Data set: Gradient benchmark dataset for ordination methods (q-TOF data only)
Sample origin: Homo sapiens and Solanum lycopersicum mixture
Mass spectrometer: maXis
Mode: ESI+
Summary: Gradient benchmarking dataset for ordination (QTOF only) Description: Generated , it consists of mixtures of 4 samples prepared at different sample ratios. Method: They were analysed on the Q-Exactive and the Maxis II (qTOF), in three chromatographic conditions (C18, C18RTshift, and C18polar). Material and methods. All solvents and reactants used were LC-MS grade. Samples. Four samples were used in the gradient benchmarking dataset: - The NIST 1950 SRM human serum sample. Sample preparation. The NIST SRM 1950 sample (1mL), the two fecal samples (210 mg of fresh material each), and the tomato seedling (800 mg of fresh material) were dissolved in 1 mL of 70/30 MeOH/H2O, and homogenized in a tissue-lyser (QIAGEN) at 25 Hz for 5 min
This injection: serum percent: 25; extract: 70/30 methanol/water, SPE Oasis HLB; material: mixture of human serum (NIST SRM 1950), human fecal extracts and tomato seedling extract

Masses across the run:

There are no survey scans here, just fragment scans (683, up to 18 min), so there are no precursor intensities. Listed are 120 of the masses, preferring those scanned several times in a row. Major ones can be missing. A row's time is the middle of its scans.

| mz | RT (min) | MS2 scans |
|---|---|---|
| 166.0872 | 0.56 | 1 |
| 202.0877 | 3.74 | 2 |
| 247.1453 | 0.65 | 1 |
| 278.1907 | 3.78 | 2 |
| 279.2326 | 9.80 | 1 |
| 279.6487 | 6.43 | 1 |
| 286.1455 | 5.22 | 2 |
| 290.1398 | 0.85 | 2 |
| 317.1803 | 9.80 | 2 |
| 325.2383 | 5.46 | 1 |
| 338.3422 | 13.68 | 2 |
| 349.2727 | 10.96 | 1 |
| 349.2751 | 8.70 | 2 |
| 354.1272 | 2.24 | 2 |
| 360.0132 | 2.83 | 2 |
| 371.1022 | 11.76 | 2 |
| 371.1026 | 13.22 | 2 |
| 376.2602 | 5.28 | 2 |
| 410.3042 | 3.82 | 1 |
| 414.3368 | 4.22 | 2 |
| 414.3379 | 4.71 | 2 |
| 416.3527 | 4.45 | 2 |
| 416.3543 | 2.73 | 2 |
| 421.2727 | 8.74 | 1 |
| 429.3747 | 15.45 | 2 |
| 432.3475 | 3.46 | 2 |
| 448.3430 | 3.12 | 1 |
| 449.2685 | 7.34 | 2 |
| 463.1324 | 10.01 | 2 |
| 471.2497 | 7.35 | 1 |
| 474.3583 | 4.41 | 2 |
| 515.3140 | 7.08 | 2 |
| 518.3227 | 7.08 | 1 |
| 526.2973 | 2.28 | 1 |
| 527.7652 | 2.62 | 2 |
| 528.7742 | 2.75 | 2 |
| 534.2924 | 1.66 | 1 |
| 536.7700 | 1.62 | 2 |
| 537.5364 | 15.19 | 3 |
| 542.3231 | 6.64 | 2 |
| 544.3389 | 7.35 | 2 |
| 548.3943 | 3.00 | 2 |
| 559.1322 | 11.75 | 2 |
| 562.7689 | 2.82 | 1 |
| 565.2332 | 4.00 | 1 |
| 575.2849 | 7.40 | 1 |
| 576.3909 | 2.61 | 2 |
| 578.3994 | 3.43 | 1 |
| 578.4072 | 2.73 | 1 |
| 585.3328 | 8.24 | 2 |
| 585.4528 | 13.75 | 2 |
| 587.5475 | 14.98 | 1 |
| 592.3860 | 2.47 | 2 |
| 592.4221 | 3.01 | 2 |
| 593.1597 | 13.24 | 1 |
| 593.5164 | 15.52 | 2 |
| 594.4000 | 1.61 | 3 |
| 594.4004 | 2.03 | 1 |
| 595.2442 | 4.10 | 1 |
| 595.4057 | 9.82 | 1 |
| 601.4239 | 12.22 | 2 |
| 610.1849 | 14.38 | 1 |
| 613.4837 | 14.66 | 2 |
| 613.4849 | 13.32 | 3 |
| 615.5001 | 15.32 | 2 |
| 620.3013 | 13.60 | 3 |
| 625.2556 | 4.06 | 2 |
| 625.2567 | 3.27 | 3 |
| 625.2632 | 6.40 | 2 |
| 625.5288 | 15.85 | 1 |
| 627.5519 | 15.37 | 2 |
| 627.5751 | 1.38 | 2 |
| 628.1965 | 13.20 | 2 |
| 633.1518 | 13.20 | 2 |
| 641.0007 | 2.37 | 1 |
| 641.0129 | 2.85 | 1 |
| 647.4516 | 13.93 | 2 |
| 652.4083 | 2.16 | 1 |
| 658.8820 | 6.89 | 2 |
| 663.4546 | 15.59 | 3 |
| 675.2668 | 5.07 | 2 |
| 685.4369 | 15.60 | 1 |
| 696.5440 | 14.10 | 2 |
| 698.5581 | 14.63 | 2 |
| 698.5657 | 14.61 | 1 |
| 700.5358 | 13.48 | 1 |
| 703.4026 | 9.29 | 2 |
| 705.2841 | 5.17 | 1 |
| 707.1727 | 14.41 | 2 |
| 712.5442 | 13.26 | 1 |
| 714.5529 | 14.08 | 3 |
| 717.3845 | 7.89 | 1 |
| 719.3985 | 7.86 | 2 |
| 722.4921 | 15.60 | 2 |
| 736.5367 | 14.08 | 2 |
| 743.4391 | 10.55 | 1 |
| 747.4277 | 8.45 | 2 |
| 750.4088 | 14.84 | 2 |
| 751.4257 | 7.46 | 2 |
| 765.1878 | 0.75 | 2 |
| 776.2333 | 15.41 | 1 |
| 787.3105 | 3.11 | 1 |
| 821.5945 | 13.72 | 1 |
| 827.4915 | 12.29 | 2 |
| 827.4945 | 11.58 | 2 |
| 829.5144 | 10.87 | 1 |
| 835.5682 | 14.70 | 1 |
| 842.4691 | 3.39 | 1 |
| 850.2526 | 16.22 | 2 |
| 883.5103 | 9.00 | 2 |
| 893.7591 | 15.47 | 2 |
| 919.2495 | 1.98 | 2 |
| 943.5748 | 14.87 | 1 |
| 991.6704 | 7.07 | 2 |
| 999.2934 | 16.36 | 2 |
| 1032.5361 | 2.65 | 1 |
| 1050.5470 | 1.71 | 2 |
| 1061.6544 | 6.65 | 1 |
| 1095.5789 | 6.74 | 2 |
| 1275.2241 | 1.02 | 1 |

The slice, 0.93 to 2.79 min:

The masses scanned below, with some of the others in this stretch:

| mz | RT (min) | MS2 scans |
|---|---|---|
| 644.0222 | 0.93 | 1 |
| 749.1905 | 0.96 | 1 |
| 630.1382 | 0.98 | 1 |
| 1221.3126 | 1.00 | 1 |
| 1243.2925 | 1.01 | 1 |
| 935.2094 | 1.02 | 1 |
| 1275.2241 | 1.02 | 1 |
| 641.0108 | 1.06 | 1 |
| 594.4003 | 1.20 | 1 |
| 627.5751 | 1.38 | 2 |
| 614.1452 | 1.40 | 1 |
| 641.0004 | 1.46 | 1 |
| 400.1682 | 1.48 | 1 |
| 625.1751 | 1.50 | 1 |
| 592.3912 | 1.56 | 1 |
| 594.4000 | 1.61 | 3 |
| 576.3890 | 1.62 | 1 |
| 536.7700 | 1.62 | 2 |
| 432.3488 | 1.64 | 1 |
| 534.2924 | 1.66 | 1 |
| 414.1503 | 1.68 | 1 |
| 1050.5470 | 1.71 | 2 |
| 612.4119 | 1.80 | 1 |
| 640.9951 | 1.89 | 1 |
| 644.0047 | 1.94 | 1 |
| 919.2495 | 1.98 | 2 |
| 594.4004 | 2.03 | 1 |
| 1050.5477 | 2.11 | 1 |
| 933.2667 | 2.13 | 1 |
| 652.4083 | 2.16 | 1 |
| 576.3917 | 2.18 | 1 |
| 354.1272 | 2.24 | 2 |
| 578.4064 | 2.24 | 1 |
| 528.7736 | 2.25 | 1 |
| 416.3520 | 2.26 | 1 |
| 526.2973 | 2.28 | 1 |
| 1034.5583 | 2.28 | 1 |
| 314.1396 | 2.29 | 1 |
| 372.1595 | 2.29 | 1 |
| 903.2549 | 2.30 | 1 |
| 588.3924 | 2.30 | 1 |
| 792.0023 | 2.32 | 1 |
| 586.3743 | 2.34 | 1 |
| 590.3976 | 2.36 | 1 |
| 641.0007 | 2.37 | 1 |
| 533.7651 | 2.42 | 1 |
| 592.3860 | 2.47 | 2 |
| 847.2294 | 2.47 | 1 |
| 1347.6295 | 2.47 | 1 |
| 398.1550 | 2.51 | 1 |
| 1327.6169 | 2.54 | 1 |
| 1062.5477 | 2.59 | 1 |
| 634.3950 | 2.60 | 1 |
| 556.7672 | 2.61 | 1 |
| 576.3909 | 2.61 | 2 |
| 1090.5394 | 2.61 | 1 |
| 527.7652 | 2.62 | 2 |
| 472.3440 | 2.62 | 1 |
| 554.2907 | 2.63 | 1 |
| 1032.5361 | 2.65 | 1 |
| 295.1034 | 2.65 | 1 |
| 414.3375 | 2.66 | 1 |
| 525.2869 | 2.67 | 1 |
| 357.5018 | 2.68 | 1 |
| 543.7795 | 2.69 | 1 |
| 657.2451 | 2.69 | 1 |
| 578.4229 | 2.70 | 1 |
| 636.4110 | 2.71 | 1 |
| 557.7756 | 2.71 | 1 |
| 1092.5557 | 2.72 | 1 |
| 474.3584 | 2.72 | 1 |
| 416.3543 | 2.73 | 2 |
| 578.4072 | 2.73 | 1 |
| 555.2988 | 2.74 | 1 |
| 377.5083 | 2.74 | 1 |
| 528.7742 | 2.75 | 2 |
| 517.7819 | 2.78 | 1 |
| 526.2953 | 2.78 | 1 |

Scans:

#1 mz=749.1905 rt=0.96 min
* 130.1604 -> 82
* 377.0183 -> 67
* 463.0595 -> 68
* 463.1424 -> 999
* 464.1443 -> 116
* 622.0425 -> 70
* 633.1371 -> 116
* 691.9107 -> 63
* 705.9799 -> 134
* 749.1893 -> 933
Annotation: Best ion formula, uncertain: C32H38NaO19+.
Annotated peaks:
- 463.0595 C13H19O18+
- 749.1893 C32H38NaO19+ (precursor)
Structure candidates for C32H38O19 [M+Na]+, most likely first:
- k-Xyl-rha-glu, CC1OC(OC2C(O)C(CO)OC(Oc3c(-c4ccc(O)cc4)oc4cc(O)cc(O)c4c3=O)C2OC2OCC(O)C(O)C2O)C(O)C(O)C1O, p=8%
- Camelliaside B, CC1OC(OCC2OC(Oc3c(-c4ccc(O)cc4)oc4cc(O)cc(O)c4c3=O)C(OC3OCC(O)C(O)C3O)C(O)C2O)C(O)C(O)C1O, p=4%
- Kaempferol 3-xylosyl-(1->3)-rhamnosyl-(1->6)-galactoside, CC1OC(OCC2OC(Oc3c(-c4ccc(O)cc4)oc4cc(O)cc(O)c4c3=O)C(O)C(O)C2O)C(O)C(OC2OCC(O)C(O)C2O)C1O, p=3%
- other, p=85%

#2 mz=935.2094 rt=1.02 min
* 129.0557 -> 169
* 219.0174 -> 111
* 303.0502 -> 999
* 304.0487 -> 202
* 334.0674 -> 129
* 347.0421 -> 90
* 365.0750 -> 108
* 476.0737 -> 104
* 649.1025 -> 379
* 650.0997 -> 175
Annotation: Best ion formula, uncertain: C41H43O25+.
Annotated peaks:
- 129.0557 C6H9O3+
- 303.0502 C15H11O7+
- 334.0674 C16H14O8+•
- 347.0421 C16H11O9+
- 476.0737 C25H16O10+•
- 649.1025 C28H25O18+
- 650.0997 C24H26O21+•

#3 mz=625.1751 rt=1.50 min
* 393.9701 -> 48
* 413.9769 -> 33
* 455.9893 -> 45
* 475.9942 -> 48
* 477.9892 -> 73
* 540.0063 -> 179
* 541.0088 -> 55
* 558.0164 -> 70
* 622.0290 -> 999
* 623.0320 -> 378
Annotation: Ion formula C28H33O16+; adduct and structure open. Much of the strong signal is not assigned to this ion.

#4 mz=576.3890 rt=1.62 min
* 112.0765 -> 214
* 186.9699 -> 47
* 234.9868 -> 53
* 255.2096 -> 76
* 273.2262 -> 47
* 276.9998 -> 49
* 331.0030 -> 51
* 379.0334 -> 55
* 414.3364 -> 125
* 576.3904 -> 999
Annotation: Best ion formula, uncertain: C33H54NO7+. This scan alone may not settle the call.

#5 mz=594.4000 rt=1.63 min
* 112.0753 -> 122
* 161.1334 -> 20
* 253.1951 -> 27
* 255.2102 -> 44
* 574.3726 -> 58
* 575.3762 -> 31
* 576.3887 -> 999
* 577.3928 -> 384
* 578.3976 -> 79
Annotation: Best ion formula, uncertain: C33H56NO8+. Class: Steroids and steroid derivatives.
Annotated peaks:
- 112.0753 C6H10NO+
- 255.2102 C19H27+
- 576.3887 C33H54NO7+ loss of H2O

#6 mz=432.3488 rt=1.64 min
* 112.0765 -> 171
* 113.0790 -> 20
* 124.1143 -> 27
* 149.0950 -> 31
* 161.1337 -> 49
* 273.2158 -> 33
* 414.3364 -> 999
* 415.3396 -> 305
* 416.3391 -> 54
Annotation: [M+H]+ of C27H45NO3; a weak lead is CC1CNC2C(C)C3C(CC4C5CCC6CC(O)CCC6(C)C5CCC43C)OC2(O)C1 or something close to it. Class: Steroids and steroid derivatives.
Annotated peaks:
- 112.0765 C6H10NO+
- 161.1337 C12H17+
- 414.3364 C27H44NO2+ loss of H2O
Structure candidates for C27H45NO3 [M+H]+, most likely first:
- CC1CNC2C(C)C3C(CC4C5CCC6CC(O)CCC6(C)C5CCC43C)OC2(O)C1, p=19%
- CC1CNC2(CC1O)OC1CC3C4CCC5CC(O)CCC5(C)C4CCC3(C)C1C2C, p=6%
- Peimine, CC1CCC2N(C1)CC1C3CC4C(CC(O)C5CC(O)CCC54C)C3CCC1C2(C)O, p=3%
- other, p=72%

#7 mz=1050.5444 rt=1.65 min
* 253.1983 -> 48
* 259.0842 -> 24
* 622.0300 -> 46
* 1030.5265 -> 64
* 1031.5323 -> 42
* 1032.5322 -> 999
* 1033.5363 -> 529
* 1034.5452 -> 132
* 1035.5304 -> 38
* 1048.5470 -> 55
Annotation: Ion C50H84NO22+, likely [M+H]+ of C50H83NO22; structure open. This scan alone may not settle the call.
Annotated peaks:
- 1032.5322 C50H82NO21+ loss of H2O
Structure candidates for C50H83NO22 [M+H]+, most likely first:
- Lycoperoside H, CC1CNC2C(C)C3C(CC4C5CCC6CC(OC7OC(CO)C(OC8OC(CO)C(O)C(OC9OCC(O)C(O)C9O)C8OC8OC(CO)C(O)C(O)C8O)C(O)C7O)CCC6(C)C5CCC43C)OC2(O)C1, p=13%
- CC1CNC2(OC3CC4C5CCC6CC(OC7OC(CO)C(OC8OC(CO)C(O)C(OC9OCC(O)C(O)C9O)C8OC8OC(CO)C(O)C(O)C8O)C(O)C7O)CCC6(C)C5CCC4(C)C3C2C)C(O)C1 (in silico), p=11%
- other, p=76%

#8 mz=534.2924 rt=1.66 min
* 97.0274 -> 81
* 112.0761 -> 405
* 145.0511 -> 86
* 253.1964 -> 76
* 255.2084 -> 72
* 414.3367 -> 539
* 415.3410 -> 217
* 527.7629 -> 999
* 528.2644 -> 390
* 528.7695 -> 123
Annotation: Best ion formula, uncertain: C25H44NO11+. Much of the strong signal is not assigned to this ion.

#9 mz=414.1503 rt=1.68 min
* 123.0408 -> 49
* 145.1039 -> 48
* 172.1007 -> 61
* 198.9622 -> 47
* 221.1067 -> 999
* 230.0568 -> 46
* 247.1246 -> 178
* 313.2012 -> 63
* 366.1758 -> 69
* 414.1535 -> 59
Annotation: Ion C21H24N3O4S+, likely [M+H]+ of C21H23N3O4S; structure open.
Annotated peaks:
- 123.0408 C2H7N2O4+
- 145.1039 C8H17S+
- 221.1067 C15H13N2+
- 230.0568 C11H8N3O3+
- 247.1246 C17H15N2+

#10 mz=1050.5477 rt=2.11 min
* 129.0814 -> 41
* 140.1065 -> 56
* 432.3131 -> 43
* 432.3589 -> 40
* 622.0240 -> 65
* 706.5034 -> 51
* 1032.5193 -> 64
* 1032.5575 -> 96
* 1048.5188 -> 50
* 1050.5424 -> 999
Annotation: Best ion formula, uncertain: C50H84NO22+. This scan alone may not settle the call.
Annotated peaks:
- 432.3131 C26H42NO4+
- 432.3589 C28H48O3+•
- 706.5034 C41H70O9+•
- 1032.5193 C50H80O22+•
- 1050.5424 C50H84NO22+ (precursor)

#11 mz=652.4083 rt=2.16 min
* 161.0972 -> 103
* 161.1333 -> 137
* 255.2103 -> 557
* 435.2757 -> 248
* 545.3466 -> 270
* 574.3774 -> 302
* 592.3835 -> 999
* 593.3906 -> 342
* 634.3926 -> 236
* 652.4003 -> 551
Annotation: Neutral losses: C2H4O2 to 592.3835. Fragments with one fitting formula: 161.1333 C12H17+. No formula scored well. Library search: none.

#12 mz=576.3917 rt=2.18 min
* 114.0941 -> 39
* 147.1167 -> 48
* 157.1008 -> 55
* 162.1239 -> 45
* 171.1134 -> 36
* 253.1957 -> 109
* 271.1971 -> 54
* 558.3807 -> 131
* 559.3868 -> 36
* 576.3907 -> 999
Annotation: Ion formula C33H54NO7+; adduct and structure open.

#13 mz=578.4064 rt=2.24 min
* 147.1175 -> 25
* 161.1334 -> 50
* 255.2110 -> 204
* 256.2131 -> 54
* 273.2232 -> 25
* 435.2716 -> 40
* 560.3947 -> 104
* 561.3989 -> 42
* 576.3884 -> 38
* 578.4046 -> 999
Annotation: [M+H]+ of C33H55NO7; probably CC1CCC2(NC1)OC1CC3C4CCC5CC(OC6OC(CO)C(O)C(O)C6O)CCC5(C)C4CCC3(C)C1C2C or a near isomer. Class: Steroids and steroid derivatives.
Annotated peaks:
- 147.1175 C11H15+
- 161.1334 C12H17+
- 255.2110 C19H27+
- 273.2232 C19H29O+
- 435.2716 C25H39O6+
- 560.3947 C33H54NO6+ loss of H2O
- 578.4046 C33H56NO7+ (precursor)

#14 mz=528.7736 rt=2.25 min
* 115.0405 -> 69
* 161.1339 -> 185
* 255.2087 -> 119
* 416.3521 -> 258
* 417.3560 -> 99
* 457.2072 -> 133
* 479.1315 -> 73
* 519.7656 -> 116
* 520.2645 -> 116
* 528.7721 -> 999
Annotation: No formula scored well. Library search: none.

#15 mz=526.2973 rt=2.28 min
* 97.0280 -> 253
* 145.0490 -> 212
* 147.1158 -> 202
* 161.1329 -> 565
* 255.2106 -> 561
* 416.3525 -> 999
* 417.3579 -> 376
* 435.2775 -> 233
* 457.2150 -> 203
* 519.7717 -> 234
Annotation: Fragments with one fitting formula: 161.1329 C12H17+. No formula scored well. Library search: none.

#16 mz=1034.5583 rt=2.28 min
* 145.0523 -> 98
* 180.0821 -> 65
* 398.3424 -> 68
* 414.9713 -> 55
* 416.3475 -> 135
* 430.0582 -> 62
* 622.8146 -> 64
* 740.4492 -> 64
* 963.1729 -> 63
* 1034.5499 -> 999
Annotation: Tomatine, CC1CCC2(NC1)OC1CC3C4CCC5CC(OC6OC(CO)C(OC7OC(CO)C(O)C(OC8OCC(O)C(O)C8O)C7OC7OC(CO)C(O)C(O)C7O)C(O)C6O)CCC5(C)C4CCC3(C)C1C2C or a close isomer (C50H83NO21, [M+H]+).

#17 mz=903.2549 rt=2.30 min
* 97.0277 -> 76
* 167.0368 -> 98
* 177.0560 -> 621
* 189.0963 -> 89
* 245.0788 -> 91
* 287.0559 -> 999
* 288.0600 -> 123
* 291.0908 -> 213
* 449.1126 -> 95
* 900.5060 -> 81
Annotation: Ion C42H47O22+, likely [M+H]+ of C42H46O22; structure open. Class: Flavonoids. This scan alone may not settle the call.
Annotated peaks:
- 97.0277 C5H5O2+
- 287.0559 C15H11O6+
- 291.0908 C8H19O11+
- 449.1126 C14H25O16+
Structure candidates for C42H46O22 [M+H]+, most likely first:
- COc1cc(C=CC(=O)OCC2(O)COC(OC3C(Oc4c(-c5ccc(O)cc5)oc5cc(O)cc(O)c5c4=O)OC(COC4OC(C)C(O)C(O)C4O)C(O)C3O)C2O)ccc1O (in silico), p=17%
- other, p=83%

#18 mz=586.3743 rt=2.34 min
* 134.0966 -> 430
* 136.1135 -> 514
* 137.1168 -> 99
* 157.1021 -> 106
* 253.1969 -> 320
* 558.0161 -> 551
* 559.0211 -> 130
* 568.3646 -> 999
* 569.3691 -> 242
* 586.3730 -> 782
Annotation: Ion C34H52NO7+, likely [M+H]+ of C34H51NO7; structure open.
Annotated peaks:
- 134.0966 C9H12N+
- 157.1021 C12H13+
- 253.1969 C19H25+
- 568.3646 C34H50NO6+ loss of H2O
- 586.3730 C34H52NO7+ (precursor)

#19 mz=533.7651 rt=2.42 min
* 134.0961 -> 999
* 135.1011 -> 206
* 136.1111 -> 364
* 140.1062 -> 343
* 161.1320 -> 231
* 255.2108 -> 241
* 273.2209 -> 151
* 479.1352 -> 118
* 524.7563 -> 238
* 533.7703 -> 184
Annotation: Fragments with one fitting formula: 161.1320 C12H17+, 134.0961 C9H12N+. No formula scored well. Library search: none.

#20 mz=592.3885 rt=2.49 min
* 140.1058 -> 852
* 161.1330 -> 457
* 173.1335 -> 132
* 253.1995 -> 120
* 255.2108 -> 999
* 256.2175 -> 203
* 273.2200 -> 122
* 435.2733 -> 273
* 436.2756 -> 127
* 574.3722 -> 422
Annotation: Ion C33H54NO8+, likely [M+H]+ of C33H53NO8; structure open. Class: Steroids and steroid derivatives.
Annotated peaks:
- 161.1330 C12H17+
- 173.1335 C13H17+
- 255.2108 C19H27+
- 256.2175 C19H28+•
- 273.2200 C19H29O+
- 435.2733 C25H39O6+
- 574.3722 C33H52NO7+ loss of H2O
Structure candidates for C33H53NO8 [M+H]+, most likely first:
- CC1CNC2(OC3CC4C5CCC6CC(OC7OC(CO)C(O)C(O)C7O)CCC6(C)C5CCC4(C)C3C2C)C(=O)C1 (in silico), p=11%
- CC1CN=C(C(C)C2CCC3C4CC(O)C5CC(OC6OC(CO)C(O)C(O)C6O)CCC5(C)C4CCC23C)CC1=O (in silico), p=4%
- other, p=85%

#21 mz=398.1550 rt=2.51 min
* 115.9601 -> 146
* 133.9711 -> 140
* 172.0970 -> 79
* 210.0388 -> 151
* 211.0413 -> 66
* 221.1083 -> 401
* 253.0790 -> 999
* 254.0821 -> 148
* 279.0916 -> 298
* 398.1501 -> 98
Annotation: Likely O=C(O)COCCN1CCN(C2=Nc3ccccc3Sc3ccccc32)CC1 (C21H23N3O3S, [M+H]+). Class: Benzothiazepines.
Annotated peaks:
- 172.0970 C8H14NO3+
- 210.0388 C13H8NS+ (piece *C1=Nc2ccccc2Sc2ccccc21)
- 221.1083 C15H13N2+
- 253.0790 C15H13N2S+
- 279.0916 C20H11N2+
- 398.1501 C21H24N3O3S+ (precursor)
Structure candidates for C21H23N3O3S [M+H]+, most likely first:
- O=C(O)COCCN1CCN(C2=Nc3ccccc3Sc3ccccc32)CC1, p=71%
- other, p=29%

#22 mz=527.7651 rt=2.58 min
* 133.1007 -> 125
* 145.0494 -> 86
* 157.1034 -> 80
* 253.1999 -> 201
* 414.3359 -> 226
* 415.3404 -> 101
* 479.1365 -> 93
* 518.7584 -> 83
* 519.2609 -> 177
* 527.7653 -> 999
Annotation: Fragments with one fitting formula: 133.1007 C10H13+. No formula scored well. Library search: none.

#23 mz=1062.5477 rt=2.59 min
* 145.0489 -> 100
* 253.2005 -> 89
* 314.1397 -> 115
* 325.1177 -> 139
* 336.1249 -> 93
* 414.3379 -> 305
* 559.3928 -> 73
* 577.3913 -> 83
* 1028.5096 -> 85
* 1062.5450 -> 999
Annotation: Best ion formula, uncertain: C51H84NO22+.
Annotated peaks:
- 145.0489 C6H9O4+
- 314.1397 C18H20NO4+
- 325.1177 C15H19NO7+•
- 336.1249 C20H18NO4+
- 414.3379 C27H44NO2+
- 1028.5096 C50H78NO21+
- 1062.5450 C51H84NO22+ (precursor)

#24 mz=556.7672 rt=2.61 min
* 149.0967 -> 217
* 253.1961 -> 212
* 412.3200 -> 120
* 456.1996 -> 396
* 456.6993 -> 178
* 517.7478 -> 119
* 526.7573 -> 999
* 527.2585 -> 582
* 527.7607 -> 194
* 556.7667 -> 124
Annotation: Neutral losses: CH2O to 526.7573. Fragments with one fitting formula: 149.0967 C10H13O+. No formula scored well. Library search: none.

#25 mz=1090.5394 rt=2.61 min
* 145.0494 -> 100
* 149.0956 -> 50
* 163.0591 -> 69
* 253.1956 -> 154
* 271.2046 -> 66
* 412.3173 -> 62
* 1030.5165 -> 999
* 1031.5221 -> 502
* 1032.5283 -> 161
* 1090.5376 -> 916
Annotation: Ion C52H84NO23+, likely [M+H]+ of C52H83NO23; structure open.
Annotated peaks:
- 145.0494 C6H9O4+
- 149.0956 C10H13O+
- 163.0591 C6H11O5+
- 253.1956 C19H25+
- 271.2046 C19H27O+
- 1030.5165 C50H80NO21+ loss of C2H4O2
- 1090.5376 C52H84NO23+ (precursor)
Structure candidates for C52H83NO23 [M+H]+, most likely first:
- CC(=O)OC1CC(C)CNC12OC1CC3C4CC=C5CC(OC6OC(CO)C(OC7OC(CO)C(O)C(OC8OCC(O)C(O)C8O)C7OC7OC(CO)C(O)C(O)C7O)C(O)C6O)CCC5(C)C4CCC3(C)C1C2C (in silico), p=20%
- other, p=80%

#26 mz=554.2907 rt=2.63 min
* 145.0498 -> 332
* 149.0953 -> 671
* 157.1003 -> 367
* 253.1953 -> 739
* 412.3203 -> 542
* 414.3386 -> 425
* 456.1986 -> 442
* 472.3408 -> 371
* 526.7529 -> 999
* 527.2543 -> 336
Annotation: No formula scored well. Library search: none.

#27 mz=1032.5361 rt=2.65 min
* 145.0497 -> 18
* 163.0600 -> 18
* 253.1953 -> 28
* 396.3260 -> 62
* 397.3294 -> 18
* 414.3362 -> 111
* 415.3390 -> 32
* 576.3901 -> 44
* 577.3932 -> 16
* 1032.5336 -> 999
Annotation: Ion C50H82NO21+, likely [M+H]+ of C50H81NO21; structure open. Class: Steroids and steroid derivatives.
Annotated peaks:
- 145.0497 C6H9O4+
- 163.0600 C6H11O5+
- 253.1953 C19H25+
- 396.3260 C27H42NO+
- 414.3362 C27H44NO2+
- 576.3901 C33H54NO7+
- 1032.5336 C50H82NO21+ (precursor)
Structure candidates for C50H81NO21 [M+H]+, most likely first:
- Dehydrotomatine, CC1CCC2(NC1)OC1CC3C4CC=C5CC(OC6OC(CO)C(OC7OC(CO)C(O)C(OC8OCC(O)C(O)C8O)C7OC7OC(CO)C(O)C(O)C7O)C(O)C6O)CCC5(C)C4CCC3(C)C1C2C, p=29%
- CC1CCC2(C)C(=NC1)OC1CC3C4CCC5CC(OC6OC(CO)C(OC7OC(CO)C(O)C(OC8OCC(O)C(O)C8O)C7OC7OC(CO)C(O)C(O)C7O)C(O)C6O)CCC5(C)C4CCC3(C)C12, p=9%
- CC1CC(O)C2C(C)C3C(CC4C5CC=C6CC(OC7OC(CO)C(OC8OC(CO)C(O)C(OC9OCC(O)C(O)C9O)C8OC8OC(CO)C(O)C(O)C8O)C(O)C7O)CCC6(C)C5CCC43C)N2C1, p=6%
- other, p=56%

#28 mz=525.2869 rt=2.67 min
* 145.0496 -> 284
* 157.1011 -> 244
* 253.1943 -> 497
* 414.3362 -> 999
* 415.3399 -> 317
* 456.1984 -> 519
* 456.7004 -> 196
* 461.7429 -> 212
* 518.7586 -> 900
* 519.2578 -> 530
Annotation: Fragments with one fitting formula: 157.1011 C12H13+. No formula scored well. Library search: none.

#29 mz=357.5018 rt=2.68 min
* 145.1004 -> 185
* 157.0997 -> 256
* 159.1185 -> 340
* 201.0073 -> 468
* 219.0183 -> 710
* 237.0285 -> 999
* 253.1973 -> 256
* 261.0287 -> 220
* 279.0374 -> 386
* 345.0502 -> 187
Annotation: No formula scored well. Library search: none.

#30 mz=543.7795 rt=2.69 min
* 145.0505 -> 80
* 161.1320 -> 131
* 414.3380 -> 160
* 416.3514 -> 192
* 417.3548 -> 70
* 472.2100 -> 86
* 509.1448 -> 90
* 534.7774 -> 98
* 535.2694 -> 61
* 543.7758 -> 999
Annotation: Fragments with one fitting formula: 161.1320 C12H17+. No formula scored well. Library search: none.

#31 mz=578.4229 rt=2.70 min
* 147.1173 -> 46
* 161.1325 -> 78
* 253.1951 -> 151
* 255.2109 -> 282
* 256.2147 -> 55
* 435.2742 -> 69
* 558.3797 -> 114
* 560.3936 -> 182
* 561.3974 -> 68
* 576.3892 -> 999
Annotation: Best ion formula, uncertain: C30H61NO7P+. The call may need more than this one scan.

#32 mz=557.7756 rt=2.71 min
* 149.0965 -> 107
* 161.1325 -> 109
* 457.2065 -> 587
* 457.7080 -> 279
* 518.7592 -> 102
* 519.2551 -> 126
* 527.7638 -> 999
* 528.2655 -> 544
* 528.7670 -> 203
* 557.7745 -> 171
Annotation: Neutral losses: CH2O to 527.7638. Fragments with one fitting formula: 161.1325 C12H17+. No formula scored well. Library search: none.

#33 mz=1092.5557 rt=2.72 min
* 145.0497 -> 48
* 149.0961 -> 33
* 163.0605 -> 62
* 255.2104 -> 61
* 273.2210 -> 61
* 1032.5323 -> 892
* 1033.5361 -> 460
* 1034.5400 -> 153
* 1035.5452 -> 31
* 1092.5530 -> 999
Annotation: Best ion formula, uncertain: C52H86NO23+.
Annotated peaks:
- 145.0497 C6H9O4+
- 163.0605 C6H11O5+
- 255.2104 C19H27+
- 273.2210 C19H29O+
- 1032.5323 C50H82NO21+ loss of C2H4O2
- 1092.5530 C52H86NO23+ (precursor)
Structure candidates for C52H85NO23 [M+H]+, most likely first:
- CC(=O)OC1CC(C)CNC12OC1CC3C4CCC5CC(OC6OC(CO)C(OC7OC(CO)C(O)C(OC8OCC(O)C(O)C8O)C7OC7OC(CO)C(O)C(O)C7O)C(O)C6O)CCC5(C)C4CCC3(C)C1C2C, p=40%
- other, p=60%

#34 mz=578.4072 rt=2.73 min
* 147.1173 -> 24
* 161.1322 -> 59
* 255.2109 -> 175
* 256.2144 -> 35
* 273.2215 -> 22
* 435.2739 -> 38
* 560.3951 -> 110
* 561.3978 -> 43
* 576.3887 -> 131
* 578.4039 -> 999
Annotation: Ion C33H56NO7+, likely [M+H]+ of C33H55NO7; structure open. Class: Steroids and steroid derivatives.
Annotated peaks:
- 147.1173 C11H15+
- 161.1322 C12H17+
- 255.2109 C19H27+
- 273.2215 C19H29O+
- 435.2739 C25H39O6+
- 560.3951 C33H54NO6+ loss of H2O
- 578.4039 C33H56NO7+ (precursor)
Structure candidates for C33H55NO7 [M+H]+, most likely first:
- CC1CCC2(NC1)OC1CC3C4CCC5CC(OC6OC(CO)C(O)C(O)C6O)CCC5(C)C4CCC3(C)C1C2C, p=47%
- Capsicastrine, CC1CCC(C(C)C2C(O)CC3C4CC=C5CC(OC6OC(CO)C(O)C(O)C6O)CCC5(C)C4CCC32C)NC1, p=19%
- other, p=34%

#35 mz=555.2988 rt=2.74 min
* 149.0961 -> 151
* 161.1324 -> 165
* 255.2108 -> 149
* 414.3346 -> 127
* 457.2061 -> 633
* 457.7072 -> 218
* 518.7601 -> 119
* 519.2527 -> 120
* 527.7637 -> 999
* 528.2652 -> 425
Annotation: Fragments with one fitting formula: 161.1324 C12H17+. No formula scored well. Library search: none.

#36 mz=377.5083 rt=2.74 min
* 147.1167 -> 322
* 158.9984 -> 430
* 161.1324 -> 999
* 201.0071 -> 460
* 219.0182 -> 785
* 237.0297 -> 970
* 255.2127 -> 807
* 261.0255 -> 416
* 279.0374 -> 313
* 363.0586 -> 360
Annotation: Fragments with one fitting formula: 161.1324 C12H17+, 147.1167 C11H15+. No formula scored well. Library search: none.

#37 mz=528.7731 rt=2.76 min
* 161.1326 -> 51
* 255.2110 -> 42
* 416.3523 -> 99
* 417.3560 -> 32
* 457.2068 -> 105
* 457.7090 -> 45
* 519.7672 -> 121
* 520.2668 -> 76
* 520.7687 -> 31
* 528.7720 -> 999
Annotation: Fragments with one fitting formula: 161.1326 C12H17+. No formula scored well. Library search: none.

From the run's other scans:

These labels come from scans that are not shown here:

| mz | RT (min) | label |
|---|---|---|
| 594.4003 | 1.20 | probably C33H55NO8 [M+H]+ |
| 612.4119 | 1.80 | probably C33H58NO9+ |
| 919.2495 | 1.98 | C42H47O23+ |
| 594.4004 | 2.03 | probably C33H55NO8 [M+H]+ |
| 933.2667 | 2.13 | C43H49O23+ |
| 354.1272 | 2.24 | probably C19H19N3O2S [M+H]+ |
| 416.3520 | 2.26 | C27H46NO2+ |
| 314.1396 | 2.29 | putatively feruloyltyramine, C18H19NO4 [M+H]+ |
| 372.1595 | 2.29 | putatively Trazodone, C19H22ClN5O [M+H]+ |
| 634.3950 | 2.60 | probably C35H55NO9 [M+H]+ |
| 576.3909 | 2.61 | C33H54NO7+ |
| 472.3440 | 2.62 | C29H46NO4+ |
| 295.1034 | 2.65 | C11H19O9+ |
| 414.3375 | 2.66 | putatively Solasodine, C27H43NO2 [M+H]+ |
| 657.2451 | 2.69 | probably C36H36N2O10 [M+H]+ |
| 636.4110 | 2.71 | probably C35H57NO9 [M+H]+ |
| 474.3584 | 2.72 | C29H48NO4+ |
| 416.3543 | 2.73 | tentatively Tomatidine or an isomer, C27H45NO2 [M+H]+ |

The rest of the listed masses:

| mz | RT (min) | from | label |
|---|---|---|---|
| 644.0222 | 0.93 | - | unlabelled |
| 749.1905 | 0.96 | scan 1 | tentatively C32H38NaO19+ |
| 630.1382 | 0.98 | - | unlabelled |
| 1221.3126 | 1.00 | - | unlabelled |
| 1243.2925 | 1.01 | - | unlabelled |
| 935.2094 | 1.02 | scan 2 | tentatively C41H43O25+ |
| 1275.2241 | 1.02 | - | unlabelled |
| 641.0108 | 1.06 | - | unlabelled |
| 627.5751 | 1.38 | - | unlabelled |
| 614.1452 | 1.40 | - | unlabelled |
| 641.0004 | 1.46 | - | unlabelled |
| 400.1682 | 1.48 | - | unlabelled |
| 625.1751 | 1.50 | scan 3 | probably C28H33O16+ (the spectrum may be mixed) |
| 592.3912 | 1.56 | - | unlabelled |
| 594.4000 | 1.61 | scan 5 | tentatively C33H56NO8+ |
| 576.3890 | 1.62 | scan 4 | tentatively C33H54NO7+ |
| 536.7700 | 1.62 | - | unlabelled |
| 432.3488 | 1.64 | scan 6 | tentatively CC1CNC2C(C)C3C(CC4C5CCC6CC(O)CCC6(C)C5CCC43C)OC2(O)C1 or an isomer, C27H45NO3 [M+H]+ |
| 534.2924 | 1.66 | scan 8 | tentatively C25H44NO11+ (the spectrum may be mixed) |
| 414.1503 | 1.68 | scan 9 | probably C21H23N3O4S [M+H]+ |
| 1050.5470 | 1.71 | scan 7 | probably C50H83NO22 [M+H]+ |
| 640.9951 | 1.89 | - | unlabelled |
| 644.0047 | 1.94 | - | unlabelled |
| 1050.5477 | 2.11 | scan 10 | tentatively C50H84NO22+ |
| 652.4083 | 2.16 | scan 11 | unlabelled |
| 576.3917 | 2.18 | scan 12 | probably C33H54NO7+ |
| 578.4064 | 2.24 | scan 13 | likely CC1CCC2(NC1)OC1CC3C4CCC5CC(OC6OC(CO)C(O)C(O)C6O)CCC5(C)C4CCC3(C)C1C2C or an isomer, C33H55NO7 [M+H]+ |
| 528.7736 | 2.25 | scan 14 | unlabelled |
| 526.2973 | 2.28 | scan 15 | unlabelled |
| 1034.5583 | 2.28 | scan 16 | likely Tomatine or an isomer, C50H83NO21 [M+H]+ |
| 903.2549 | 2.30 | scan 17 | probably C42H46O22 [M+H]+ |
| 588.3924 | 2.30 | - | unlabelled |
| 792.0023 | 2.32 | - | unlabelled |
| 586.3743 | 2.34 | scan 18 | probably C34H51NO7 [M+H]+ |
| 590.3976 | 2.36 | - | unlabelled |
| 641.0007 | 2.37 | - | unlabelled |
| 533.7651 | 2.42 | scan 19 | unlabelled |
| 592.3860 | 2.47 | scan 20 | probably C33H53NO8 [M+H]+ |
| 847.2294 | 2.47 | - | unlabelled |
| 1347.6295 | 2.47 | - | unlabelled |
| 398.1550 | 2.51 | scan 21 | likely O=C(O)COCCN1CCN(C2=Nc3ccccc3Sc3ccccc32)CC1, C21H23N3O3S [M+H]+ |
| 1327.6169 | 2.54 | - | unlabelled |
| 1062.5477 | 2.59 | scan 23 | tentatively C51H84NO22+ |
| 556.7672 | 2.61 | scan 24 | unlabelled |
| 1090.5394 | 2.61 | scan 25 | probably C52H83NO23 [M+H]+ |
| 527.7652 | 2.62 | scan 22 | unlabelled |
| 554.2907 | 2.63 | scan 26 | unlabelled |
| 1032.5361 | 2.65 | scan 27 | probably C50H81NO21 [M+H]+ |
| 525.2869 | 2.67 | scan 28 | unlabelled |
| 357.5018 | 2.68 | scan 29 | unlabelled |
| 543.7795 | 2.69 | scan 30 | unlabelled |
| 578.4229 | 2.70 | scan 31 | tentatively C30H61NO7P+ |
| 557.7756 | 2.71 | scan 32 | unlabelled |
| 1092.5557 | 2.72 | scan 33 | tentatively C52H86NO23+ |
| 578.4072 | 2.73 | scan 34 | probably C33H55NO7 [M+H]+ |
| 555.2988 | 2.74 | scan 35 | unlabelled |
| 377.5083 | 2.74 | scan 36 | unlabelled |
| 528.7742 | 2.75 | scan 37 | unlabelled |
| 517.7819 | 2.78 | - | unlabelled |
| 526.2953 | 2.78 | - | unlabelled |